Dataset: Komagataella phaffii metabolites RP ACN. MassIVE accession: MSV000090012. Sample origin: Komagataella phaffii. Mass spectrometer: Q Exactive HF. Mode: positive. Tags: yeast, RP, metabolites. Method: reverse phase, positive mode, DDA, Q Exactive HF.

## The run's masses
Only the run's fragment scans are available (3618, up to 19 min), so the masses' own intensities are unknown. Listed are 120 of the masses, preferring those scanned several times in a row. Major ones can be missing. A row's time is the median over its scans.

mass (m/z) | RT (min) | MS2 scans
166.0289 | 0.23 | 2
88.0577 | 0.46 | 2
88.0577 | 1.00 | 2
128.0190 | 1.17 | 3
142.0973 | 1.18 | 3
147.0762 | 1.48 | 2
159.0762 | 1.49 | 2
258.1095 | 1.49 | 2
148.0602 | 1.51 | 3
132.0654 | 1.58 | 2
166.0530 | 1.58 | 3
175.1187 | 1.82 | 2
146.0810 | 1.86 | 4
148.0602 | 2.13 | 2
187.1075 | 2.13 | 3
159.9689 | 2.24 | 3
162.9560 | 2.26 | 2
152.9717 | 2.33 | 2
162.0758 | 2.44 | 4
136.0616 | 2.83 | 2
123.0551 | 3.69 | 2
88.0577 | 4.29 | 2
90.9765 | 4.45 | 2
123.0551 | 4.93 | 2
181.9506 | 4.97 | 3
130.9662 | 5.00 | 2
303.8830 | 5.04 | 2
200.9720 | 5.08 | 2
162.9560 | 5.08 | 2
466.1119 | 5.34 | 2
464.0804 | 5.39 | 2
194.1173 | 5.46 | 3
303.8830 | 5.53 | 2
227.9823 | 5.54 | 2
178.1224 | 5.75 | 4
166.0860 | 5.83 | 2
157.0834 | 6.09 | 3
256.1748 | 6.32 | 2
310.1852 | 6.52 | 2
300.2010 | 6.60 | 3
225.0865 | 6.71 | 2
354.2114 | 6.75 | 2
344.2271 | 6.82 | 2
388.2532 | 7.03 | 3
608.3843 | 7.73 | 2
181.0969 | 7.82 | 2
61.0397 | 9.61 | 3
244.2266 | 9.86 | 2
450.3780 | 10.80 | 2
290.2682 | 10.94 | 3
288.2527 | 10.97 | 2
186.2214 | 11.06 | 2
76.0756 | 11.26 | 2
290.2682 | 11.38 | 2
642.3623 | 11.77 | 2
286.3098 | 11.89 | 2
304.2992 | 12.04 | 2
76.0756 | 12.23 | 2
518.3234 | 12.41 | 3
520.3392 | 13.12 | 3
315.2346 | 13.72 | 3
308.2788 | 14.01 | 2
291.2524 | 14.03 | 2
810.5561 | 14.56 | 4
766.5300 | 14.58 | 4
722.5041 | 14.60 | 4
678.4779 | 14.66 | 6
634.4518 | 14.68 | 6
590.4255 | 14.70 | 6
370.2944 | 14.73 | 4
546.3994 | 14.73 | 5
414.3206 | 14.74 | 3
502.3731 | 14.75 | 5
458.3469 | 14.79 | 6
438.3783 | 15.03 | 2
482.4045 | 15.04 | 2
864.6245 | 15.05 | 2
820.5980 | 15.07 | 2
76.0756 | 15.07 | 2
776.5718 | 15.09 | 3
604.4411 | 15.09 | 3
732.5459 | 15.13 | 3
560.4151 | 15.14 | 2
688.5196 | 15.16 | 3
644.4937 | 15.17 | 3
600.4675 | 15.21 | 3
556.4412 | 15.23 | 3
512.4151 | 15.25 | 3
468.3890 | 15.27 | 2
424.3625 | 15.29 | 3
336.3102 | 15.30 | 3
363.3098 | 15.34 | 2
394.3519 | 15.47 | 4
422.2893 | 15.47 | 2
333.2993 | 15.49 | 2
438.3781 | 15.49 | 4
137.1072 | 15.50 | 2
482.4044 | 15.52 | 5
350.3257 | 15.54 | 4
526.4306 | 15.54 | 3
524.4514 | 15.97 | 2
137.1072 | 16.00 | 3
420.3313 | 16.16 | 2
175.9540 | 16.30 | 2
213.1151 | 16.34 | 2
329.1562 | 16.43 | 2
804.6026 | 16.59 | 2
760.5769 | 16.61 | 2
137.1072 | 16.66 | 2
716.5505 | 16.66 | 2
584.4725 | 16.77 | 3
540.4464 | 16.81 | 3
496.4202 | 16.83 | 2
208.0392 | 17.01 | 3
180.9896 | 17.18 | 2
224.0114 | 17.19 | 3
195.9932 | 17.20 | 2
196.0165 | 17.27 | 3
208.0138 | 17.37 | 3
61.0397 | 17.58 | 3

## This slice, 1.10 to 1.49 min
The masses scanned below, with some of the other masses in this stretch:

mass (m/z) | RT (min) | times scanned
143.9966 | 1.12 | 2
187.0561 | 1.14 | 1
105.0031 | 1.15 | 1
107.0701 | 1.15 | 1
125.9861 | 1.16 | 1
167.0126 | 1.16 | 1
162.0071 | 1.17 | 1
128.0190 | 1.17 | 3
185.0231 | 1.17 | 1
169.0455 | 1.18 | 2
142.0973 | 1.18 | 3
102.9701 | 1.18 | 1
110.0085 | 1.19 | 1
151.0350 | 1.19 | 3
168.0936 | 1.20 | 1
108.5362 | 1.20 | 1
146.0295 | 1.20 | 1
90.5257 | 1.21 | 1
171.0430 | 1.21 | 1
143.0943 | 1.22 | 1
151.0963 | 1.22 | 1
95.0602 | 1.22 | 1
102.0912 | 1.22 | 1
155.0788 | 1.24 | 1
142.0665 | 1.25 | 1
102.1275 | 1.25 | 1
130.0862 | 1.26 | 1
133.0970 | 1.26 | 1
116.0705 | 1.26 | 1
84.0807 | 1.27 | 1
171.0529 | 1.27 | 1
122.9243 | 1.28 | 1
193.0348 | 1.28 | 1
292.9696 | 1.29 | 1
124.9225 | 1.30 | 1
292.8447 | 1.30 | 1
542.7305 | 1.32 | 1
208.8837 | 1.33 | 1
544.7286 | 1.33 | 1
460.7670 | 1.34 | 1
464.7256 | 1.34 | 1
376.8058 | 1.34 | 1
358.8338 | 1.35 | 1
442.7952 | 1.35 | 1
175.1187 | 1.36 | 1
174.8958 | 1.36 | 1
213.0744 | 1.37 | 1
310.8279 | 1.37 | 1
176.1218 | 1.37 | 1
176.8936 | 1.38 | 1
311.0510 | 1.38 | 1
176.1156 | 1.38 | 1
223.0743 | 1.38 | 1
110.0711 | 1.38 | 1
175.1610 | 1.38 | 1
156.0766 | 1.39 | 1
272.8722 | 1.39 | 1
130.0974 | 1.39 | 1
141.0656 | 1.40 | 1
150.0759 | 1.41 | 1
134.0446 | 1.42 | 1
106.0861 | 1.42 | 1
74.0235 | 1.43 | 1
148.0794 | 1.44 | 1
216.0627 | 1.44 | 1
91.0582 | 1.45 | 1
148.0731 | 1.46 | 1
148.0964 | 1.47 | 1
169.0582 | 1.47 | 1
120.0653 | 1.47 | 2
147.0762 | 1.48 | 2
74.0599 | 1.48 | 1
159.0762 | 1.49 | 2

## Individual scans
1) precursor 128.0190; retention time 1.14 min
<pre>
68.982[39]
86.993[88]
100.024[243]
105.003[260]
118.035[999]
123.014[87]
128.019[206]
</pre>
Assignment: Probably not a sample metabolite as such: magnesium adduct ion, MgC3H6NO3+. Estimated probability 0.89.

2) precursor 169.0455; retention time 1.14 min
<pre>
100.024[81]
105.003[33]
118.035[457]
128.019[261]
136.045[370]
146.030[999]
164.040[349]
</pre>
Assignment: Probably not a sample metabolite as such: magnesium adduct ion, MgC5H9N2O3+. Estimated probability 0.85.

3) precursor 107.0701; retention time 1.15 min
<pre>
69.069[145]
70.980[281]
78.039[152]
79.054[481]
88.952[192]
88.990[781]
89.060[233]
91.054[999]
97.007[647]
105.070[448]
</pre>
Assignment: Likely formula C4H10O3 ([M+H]+, ion C4H11O3+).

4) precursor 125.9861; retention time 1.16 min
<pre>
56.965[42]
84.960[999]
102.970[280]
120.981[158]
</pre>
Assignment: Probably not a sample metabolite as such: calcium adduct ion, CaC3H4NO2+. Estimated probability 0.65.

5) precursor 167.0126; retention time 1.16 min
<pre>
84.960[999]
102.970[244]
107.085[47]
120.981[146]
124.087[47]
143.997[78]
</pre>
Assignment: Likely inorganic or metal-containing ion. Estimated probability 0.80.

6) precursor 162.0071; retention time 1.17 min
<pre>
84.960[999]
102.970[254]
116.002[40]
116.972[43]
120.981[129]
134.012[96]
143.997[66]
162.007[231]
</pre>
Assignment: Likely inorganic or metal-containing ion. Estimated probability 0.80.

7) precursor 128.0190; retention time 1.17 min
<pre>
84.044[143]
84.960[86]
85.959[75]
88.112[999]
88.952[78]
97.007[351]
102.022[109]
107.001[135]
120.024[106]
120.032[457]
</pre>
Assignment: No annotation.

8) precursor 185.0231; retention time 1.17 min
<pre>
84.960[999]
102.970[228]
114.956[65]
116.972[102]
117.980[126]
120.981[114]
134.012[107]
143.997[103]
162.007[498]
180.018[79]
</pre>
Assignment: Likely inorganic or metal-containing ion. Estimated probability 0.80.

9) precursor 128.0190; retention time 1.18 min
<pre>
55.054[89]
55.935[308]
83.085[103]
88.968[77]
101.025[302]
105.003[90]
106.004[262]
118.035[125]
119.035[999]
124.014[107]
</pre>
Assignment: No confident match or formula.

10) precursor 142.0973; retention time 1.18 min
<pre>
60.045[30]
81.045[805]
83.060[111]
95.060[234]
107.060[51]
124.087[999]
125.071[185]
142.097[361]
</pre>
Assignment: Level 2: Histidinol | C6H11N3O | [M+H]+ | NC(CO)Cc1cnc[nH]1 Stereochemistry is not determined.
Peak formulas, by exact mass:
60.045 = C2H6NO+ (loss of C4H6N2)
81.045 = C4H5N2+ (loss of C2H7NO)
83.060 = C4H7N2+ (loss of C2H5NO)
95.060 = C5H7N2+ (loss of CH5NO)
107.060 = C6H7N2+ (loss of H2O + NH3)
124.087 = C6H10N3+ (loss of H2O)
125.071 = C6H9N2O+ (loss of NH3)
142.097 = precursor

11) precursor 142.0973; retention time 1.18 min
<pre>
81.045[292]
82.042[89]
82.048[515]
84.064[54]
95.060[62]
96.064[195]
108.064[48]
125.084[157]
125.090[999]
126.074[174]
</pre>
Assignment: Best ion formula, uncertain: C6H12N3O+. Much of the strong signal is not assigned to this ion.

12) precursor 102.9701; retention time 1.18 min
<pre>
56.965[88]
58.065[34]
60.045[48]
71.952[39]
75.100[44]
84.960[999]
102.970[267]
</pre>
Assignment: Likely inorganic or metal-containing ion. Estimated probability 0.80.

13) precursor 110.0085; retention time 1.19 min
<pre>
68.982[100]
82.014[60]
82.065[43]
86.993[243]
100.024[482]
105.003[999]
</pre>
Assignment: Probably not a sample metabolite as such: magnesium adduct ion, MgC3H4NO2+. Estimated probability 0.96.

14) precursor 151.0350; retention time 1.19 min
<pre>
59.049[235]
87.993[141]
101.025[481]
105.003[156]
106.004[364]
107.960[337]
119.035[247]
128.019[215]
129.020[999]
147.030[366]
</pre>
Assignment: Low-mass fragments fit 59.049 C3H7O+.

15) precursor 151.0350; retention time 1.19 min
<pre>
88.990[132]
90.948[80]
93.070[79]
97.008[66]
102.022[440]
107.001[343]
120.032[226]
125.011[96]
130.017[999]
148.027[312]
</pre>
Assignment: No confident match or formula.

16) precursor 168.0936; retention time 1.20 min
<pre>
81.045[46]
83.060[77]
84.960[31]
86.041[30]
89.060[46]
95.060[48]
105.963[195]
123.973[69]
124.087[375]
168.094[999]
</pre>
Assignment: No annotation.

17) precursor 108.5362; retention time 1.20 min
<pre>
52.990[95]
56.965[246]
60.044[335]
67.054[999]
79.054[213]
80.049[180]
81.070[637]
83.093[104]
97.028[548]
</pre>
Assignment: Unknown.

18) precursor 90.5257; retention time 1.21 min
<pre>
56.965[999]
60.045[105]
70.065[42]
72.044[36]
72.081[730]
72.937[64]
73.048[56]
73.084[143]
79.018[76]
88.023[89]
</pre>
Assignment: Unassigned.

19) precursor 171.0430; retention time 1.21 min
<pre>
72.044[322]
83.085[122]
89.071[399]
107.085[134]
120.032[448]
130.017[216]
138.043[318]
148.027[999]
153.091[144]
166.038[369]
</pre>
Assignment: Low-mass fragments fit 89.071 C3H9N2O+.

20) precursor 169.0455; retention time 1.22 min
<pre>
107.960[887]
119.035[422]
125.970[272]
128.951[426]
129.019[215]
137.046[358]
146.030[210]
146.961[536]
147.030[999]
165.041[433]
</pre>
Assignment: Probably not a sample metabolite as such: magnesium adduct ion, MgC5H9N2O3+. This scan alone may not settle the call. Estimated probability 0.83.

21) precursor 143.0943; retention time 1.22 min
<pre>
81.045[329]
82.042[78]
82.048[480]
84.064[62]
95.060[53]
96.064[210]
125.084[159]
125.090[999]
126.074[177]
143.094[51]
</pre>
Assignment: Precursor loses H2O to 125.084. Low-mass fragments fit 95.060 C5H7N2+, 81.045 C4H5N2+.

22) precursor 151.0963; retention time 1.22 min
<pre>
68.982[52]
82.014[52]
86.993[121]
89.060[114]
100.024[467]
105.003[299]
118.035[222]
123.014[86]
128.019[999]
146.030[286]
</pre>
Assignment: Likely formula C6H14O4 ([M+H]+, ion C6H15O4+). Much of the strong signal is not assigned to this ion.

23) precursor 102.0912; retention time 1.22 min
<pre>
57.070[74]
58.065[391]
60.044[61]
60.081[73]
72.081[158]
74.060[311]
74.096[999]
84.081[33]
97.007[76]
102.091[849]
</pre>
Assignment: Composition C5H12NO+; not identified further. Estimated probability 1.00.
Peak formulas, by exact mass:
57.070 = C4H9+ (loss of CH3NO)
58.065 = C3H8N+ (loss of C2H4O)
60.044 = C2H6NO+ (loss of C3H6)
60.081 = C3H10N+ (loss of C2H2O)
72.081 = C4H10N+ (loss of CH2O)
74.060 = C3H8NO+ (loss of C2H4)
74.096 = C4H12N+ (loss of CO)
102.091 = precursor

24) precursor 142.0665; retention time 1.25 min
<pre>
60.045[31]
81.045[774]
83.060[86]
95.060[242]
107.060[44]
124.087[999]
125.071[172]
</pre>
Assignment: No annotation.

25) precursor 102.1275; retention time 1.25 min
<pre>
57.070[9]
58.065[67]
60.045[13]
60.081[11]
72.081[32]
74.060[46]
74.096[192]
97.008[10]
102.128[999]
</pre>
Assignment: Likely formula C6H15N ([M+H]+, ion C6H16N+). Estimated probability 0.89.
Peak formulas, by exact mass:
57.070 = C4H9+ (loss of C2H7N)
58.065 = C3H8N+ (loss of C3H8)
60.081 = C3H10N+ (loss of C3H6)
72.081 = C4H10N+ (loss of C2H6)
74.096 = C4H12N+ (loss of C2H4)
102.128 = precursor
Structure candidates for C6H15N [M+H]+, most likely first:
Triethylamine, CCN(CC)CC 44%
not listed 56%

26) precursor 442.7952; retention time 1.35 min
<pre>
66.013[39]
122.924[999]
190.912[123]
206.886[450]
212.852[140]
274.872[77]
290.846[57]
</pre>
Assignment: Likely inorganic or metal-containing ion. Estimated probability 0.80.

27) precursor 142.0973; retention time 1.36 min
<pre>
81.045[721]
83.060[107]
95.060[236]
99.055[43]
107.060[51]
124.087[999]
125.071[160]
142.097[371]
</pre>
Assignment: Putatively Histidinol (C6H11N3O, [M+H]+): NC(CO)Cc1cnc[nH]1.
Peak formulas, by exact mass:
81.045 = C4H5N2+ (loss of C2H7NO)
83.060 = C4H7N2+ (loss of C2H5NO)
95.060 = C5H7N2+ (loss of CH5NO)
99.055 = C4H7N2O+ (loss of C2H5N)
107.060 = C6H7N2+ (loss of H2O + NH3)
124.087 = C6H10N3+ (loss of H2O)
125.071 = C6H9N2O+ (loss of NH3)
142.097 = precursor

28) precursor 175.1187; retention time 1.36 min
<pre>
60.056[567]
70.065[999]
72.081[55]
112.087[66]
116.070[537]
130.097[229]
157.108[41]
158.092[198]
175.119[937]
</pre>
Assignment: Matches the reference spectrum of Arginine. Formula C6H14N4O2, ion [M+H]+, structure N=C(N)NCCCC(N)C(=O)O.
Peak formulas, by exact mass:
70.065 = C4H8N+ (loss of C2H7N3O2)
72.081 = C4H10N+ (loss of C2H5N3O2)
112.087 = C5H10N3+ (loss of CH5NO2)
116.070 = C5H10NO2+ (loss of CH5N3)
130.097 = C5H12N3O+ (loss of CH3NO)
157.108 = C6H13N4O+ (loss of H2O)
158.092 = C6H12N3O2+ (loss of NH3)
175.119 = precursor

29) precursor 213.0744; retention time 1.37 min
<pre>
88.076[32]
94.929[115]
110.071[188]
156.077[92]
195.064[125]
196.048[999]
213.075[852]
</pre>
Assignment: Comes out with scan 28, and the two masses fit one molecule, C6H14N4O2, as [M+H]+ there and [M+K]+ here. [M+K]+ of C6H14N4O2; best candidate, uncertain: Arginine, NC(N)=NCCCC(N)C(=O)O. Estimated probability 0.65. Likely class: Carboxylic acids and derivatives. This ion alone may not settle the call.
Peak formulas, by exact mass:
110.071 = C5H8N3+
156.077 = C6H10N3O2+
195.064 = C6H12KN4O+ (loss of H2O)
196.048 = C6H11KN3O2+ (loss of NH3)
213.075 = precursor

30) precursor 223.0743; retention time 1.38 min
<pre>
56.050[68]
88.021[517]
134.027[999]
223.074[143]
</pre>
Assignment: Likely Cystathionine, NC(CCSCC(N)C(=O)O)C(=O)O (C7H14N2O4S, [M+H]+). Estimated probability 0.90. Likely class: Carboxylic acids and derivatives.
Peak formulas, by exact mass:
56.050 = C3H6N+ (loss of C4H9NO4S)
88.021 = C3H6NS+ (loss of C4H9NO4)
134.027 = C4H8NO2S+ (loss of C3H7NO2)
223.074 = precursor
Structure candidates for C7H14N2O4S [M+H]+, most likely first:
Cystathionine, NC(CCSCC(N)C(=O)O)C(=O)O 90%
not listed 10%

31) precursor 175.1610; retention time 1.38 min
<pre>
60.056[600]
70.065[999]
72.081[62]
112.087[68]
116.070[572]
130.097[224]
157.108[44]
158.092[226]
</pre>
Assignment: Unassigned.

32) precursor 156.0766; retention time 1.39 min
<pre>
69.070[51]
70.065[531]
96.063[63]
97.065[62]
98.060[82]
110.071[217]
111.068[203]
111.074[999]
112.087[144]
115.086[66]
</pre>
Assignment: Composition C6H10N3O2+; not identified further.

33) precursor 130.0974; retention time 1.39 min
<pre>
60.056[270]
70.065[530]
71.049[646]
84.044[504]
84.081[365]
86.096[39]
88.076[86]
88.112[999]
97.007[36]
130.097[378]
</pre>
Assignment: Best ion formula, uncertain: C5H12N3O+. May be an in-source fragment. Estimated probability 0.88.
Peak formulas, by exact mass:
70.065 = C4H8N+ (loss of CH4N2O)
71.049 = C4H7O+ (loss of CH5N3)
84.044 = C4H6NO+ (loss of CH6N2)
88.076 = C4H10NO+ (loss of CH2N2)
130.097 = precursor

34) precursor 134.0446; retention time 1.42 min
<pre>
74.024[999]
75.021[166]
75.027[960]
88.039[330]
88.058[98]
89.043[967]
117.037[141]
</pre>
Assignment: Likely Aspartic acid, NC(CC(=O)O)C(=O)O (C4H7NO4, [M+H]+). Much of the strong signal is not assigned to this ion.

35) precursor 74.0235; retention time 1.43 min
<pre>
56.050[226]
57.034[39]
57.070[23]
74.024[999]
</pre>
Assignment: Composition C2H4NO2+; not identified further. May be an in-source fragment.

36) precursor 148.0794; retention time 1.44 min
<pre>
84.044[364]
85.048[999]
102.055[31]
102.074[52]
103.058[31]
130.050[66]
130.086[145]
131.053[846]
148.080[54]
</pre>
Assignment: Best ion formula, uncertain: C5H11N2O3+. What was isolated is the M+1 isotope of that ion.

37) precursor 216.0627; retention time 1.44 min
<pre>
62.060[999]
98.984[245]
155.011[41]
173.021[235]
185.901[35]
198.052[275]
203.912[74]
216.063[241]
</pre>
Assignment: Likely glycerol-3-phosphoethanolamine, NCCOP(=O)(O)OCC(O)CO (C5H14NO6P, [M+H]+). Estimated probability 0.86.
Peak formulas, by exact mass:
62.060 = C2H8NO+ (loss of C3H7O5P)
98.984 = H4O4P+ (loss of C5H11NO2)
155.011 = C3H8O5P+ (loss of C2H7NO)
173.021 = C3H10O6P+ (loss of C2H5N)
198.052 = C5H13NO5P+ (loss of H2O)
216.063 = precursor
Structure candidates for C5H14NO6P [M+H]+, most likely first:
glycerol-3-phosphoethanolamine, NCCOP(=O)(O)OCC(O)CO 86%
not listed 14%

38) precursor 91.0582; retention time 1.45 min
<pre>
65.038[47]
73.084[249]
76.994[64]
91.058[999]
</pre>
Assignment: Best ion formula, uncertain: C3H8NO2+. What was isolated is the M+1 isotope of that ion.

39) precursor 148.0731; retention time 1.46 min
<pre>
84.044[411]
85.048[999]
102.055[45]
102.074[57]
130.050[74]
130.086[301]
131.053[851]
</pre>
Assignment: Low-mass fragments fit 84.044 C4H6NO+. Possible markers: 84.044 (glutamate or glutamine fragment).

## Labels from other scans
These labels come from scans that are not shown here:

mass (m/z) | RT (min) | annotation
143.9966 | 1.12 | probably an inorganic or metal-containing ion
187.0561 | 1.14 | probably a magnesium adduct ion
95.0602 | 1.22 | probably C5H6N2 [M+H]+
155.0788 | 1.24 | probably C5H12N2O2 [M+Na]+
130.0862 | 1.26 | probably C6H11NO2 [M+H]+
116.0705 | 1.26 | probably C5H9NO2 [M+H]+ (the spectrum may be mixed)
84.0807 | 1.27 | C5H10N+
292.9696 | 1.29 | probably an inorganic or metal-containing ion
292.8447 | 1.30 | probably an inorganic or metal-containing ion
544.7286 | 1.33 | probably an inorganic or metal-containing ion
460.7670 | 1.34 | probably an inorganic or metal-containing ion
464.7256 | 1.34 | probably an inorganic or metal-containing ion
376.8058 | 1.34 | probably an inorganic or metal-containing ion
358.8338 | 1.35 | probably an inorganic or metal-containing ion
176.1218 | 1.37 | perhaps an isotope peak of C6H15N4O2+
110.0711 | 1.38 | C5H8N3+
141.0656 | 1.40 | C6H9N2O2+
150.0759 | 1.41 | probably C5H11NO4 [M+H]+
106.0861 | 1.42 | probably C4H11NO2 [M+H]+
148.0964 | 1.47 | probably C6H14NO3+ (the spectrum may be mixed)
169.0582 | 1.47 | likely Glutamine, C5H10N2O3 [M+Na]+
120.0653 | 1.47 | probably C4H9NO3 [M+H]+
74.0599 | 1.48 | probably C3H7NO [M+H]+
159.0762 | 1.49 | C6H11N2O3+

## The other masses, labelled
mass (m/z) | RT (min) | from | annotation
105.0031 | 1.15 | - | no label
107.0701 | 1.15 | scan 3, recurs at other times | probably C4H10O3 [M+H]+ (perhaps background, or a peak's tail)
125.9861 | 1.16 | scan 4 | probably a calcium adduct ion
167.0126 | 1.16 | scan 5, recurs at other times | probably an inorganic or metal-containing ion (perhaps background, or a peak's tail)
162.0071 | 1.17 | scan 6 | probably an inorganic or metal-containing ion
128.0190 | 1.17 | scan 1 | probably a magnesium adduct ion
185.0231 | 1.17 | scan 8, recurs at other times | probably an inorganic or metal-containing ion (perhaps background, or a peak's tail)
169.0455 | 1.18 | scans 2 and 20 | probably a magnesium adduct ion
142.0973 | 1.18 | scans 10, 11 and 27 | putatively Histidinol, C6H11N3O [M+H]+
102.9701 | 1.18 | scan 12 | probably an inorganic or metal-containing ion
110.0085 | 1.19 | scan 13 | probably a magnesium adduct ion
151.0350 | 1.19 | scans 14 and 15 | no label
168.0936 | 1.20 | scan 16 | no label
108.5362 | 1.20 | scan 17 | no label
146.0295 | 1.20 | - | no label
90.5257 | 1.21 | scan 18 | no label
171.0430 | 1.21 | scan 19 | no label
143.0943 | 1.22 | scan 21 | no label
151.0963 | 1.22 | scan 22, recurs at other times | probably C6H14O4 [M+H]+ (the spectrum may be mixed) (perhaps background, or a peak's tail)
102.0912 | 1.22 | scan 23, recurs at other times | C5H12NO+ (perhaps background, or a peak's tail)
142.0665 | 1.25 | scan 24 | no label
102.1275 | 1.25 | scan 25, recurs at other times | probably C6H15N [M+H]+ (perhaps background, or a peak's tail)
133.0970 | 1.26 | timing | probably [M+NH4]+ of the molecule that gives 116.0705 (C5H9NO2)
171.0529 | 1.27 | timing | probably [M+K]+ of the molecule that gives 155.0788 (C5H12N2O2)
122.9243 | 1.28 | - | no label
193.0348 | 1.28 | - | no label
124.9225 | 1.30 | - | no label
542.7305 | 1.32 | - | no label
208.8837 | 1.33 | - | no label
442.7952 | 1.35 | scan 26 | probably an inorganic or metal-containing ion
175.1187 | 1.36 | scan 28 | putatively Arginine, C6H14N4O2 [M+H]+
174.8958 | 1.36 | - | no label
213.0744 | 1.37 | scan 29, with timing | probably [M+K]+ of the molecule that gives 175.1187 (putatively Arginine)
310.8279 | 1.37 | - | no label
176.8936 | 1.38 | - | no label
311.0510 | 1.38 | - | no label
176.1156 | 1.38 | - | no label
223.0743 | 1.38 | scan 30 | likely Cystathionine, C7H14N2O4S [M+H]+
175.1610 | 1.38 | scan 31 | no label
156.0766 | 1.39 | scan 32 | probably C6H10N3O2+
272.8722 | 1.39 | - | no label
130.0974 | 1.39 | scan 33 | tentatively C5H12N3O+
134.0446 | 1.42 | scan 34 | likely Aspartic acid, C4H7NO4 [M+H]+ (the spectrum may be mixed)
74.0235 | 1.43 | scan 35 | probably C2H4NO2+
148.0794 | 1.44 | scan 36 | perhaps an isotope peak of C5H11N2O3+
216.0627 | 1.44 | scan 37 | likely glycerol-3-phosphoethanolamine, C5H14NO6P [M+H]+
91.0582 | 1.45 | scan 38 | perhaps an isotope peak of C3H8NO2+
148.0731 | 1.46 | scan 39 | no label
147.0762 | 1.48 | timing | probably [M+H]+ of the molecule that gives 169.0582 (likely Glutamine)

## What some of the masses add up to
- At 1.24 min, 2 masses probably come from one molecule, C5H12N2O2: 155.0788 [M+Na]+ and 171.0529 [M+K]+.
- At 1.26 min, 2 masses probably come from one molecule, C5H9NO2: 116.0705 [M+H]+ and 133.0970 [M+NH4]+.
- At 1.36 min, 2 masses probably come from one molecule, putatively Arginine (C6H14N4O2): 175.1187 [M+H]+ and 213.0744 [M+K]+.
- At 1.47 min, 2 masses probably come from one molecule, likely Glutamine (C5H10N2O3): 169.0582 [M+Na]+ and 147.0762 [M+H]+.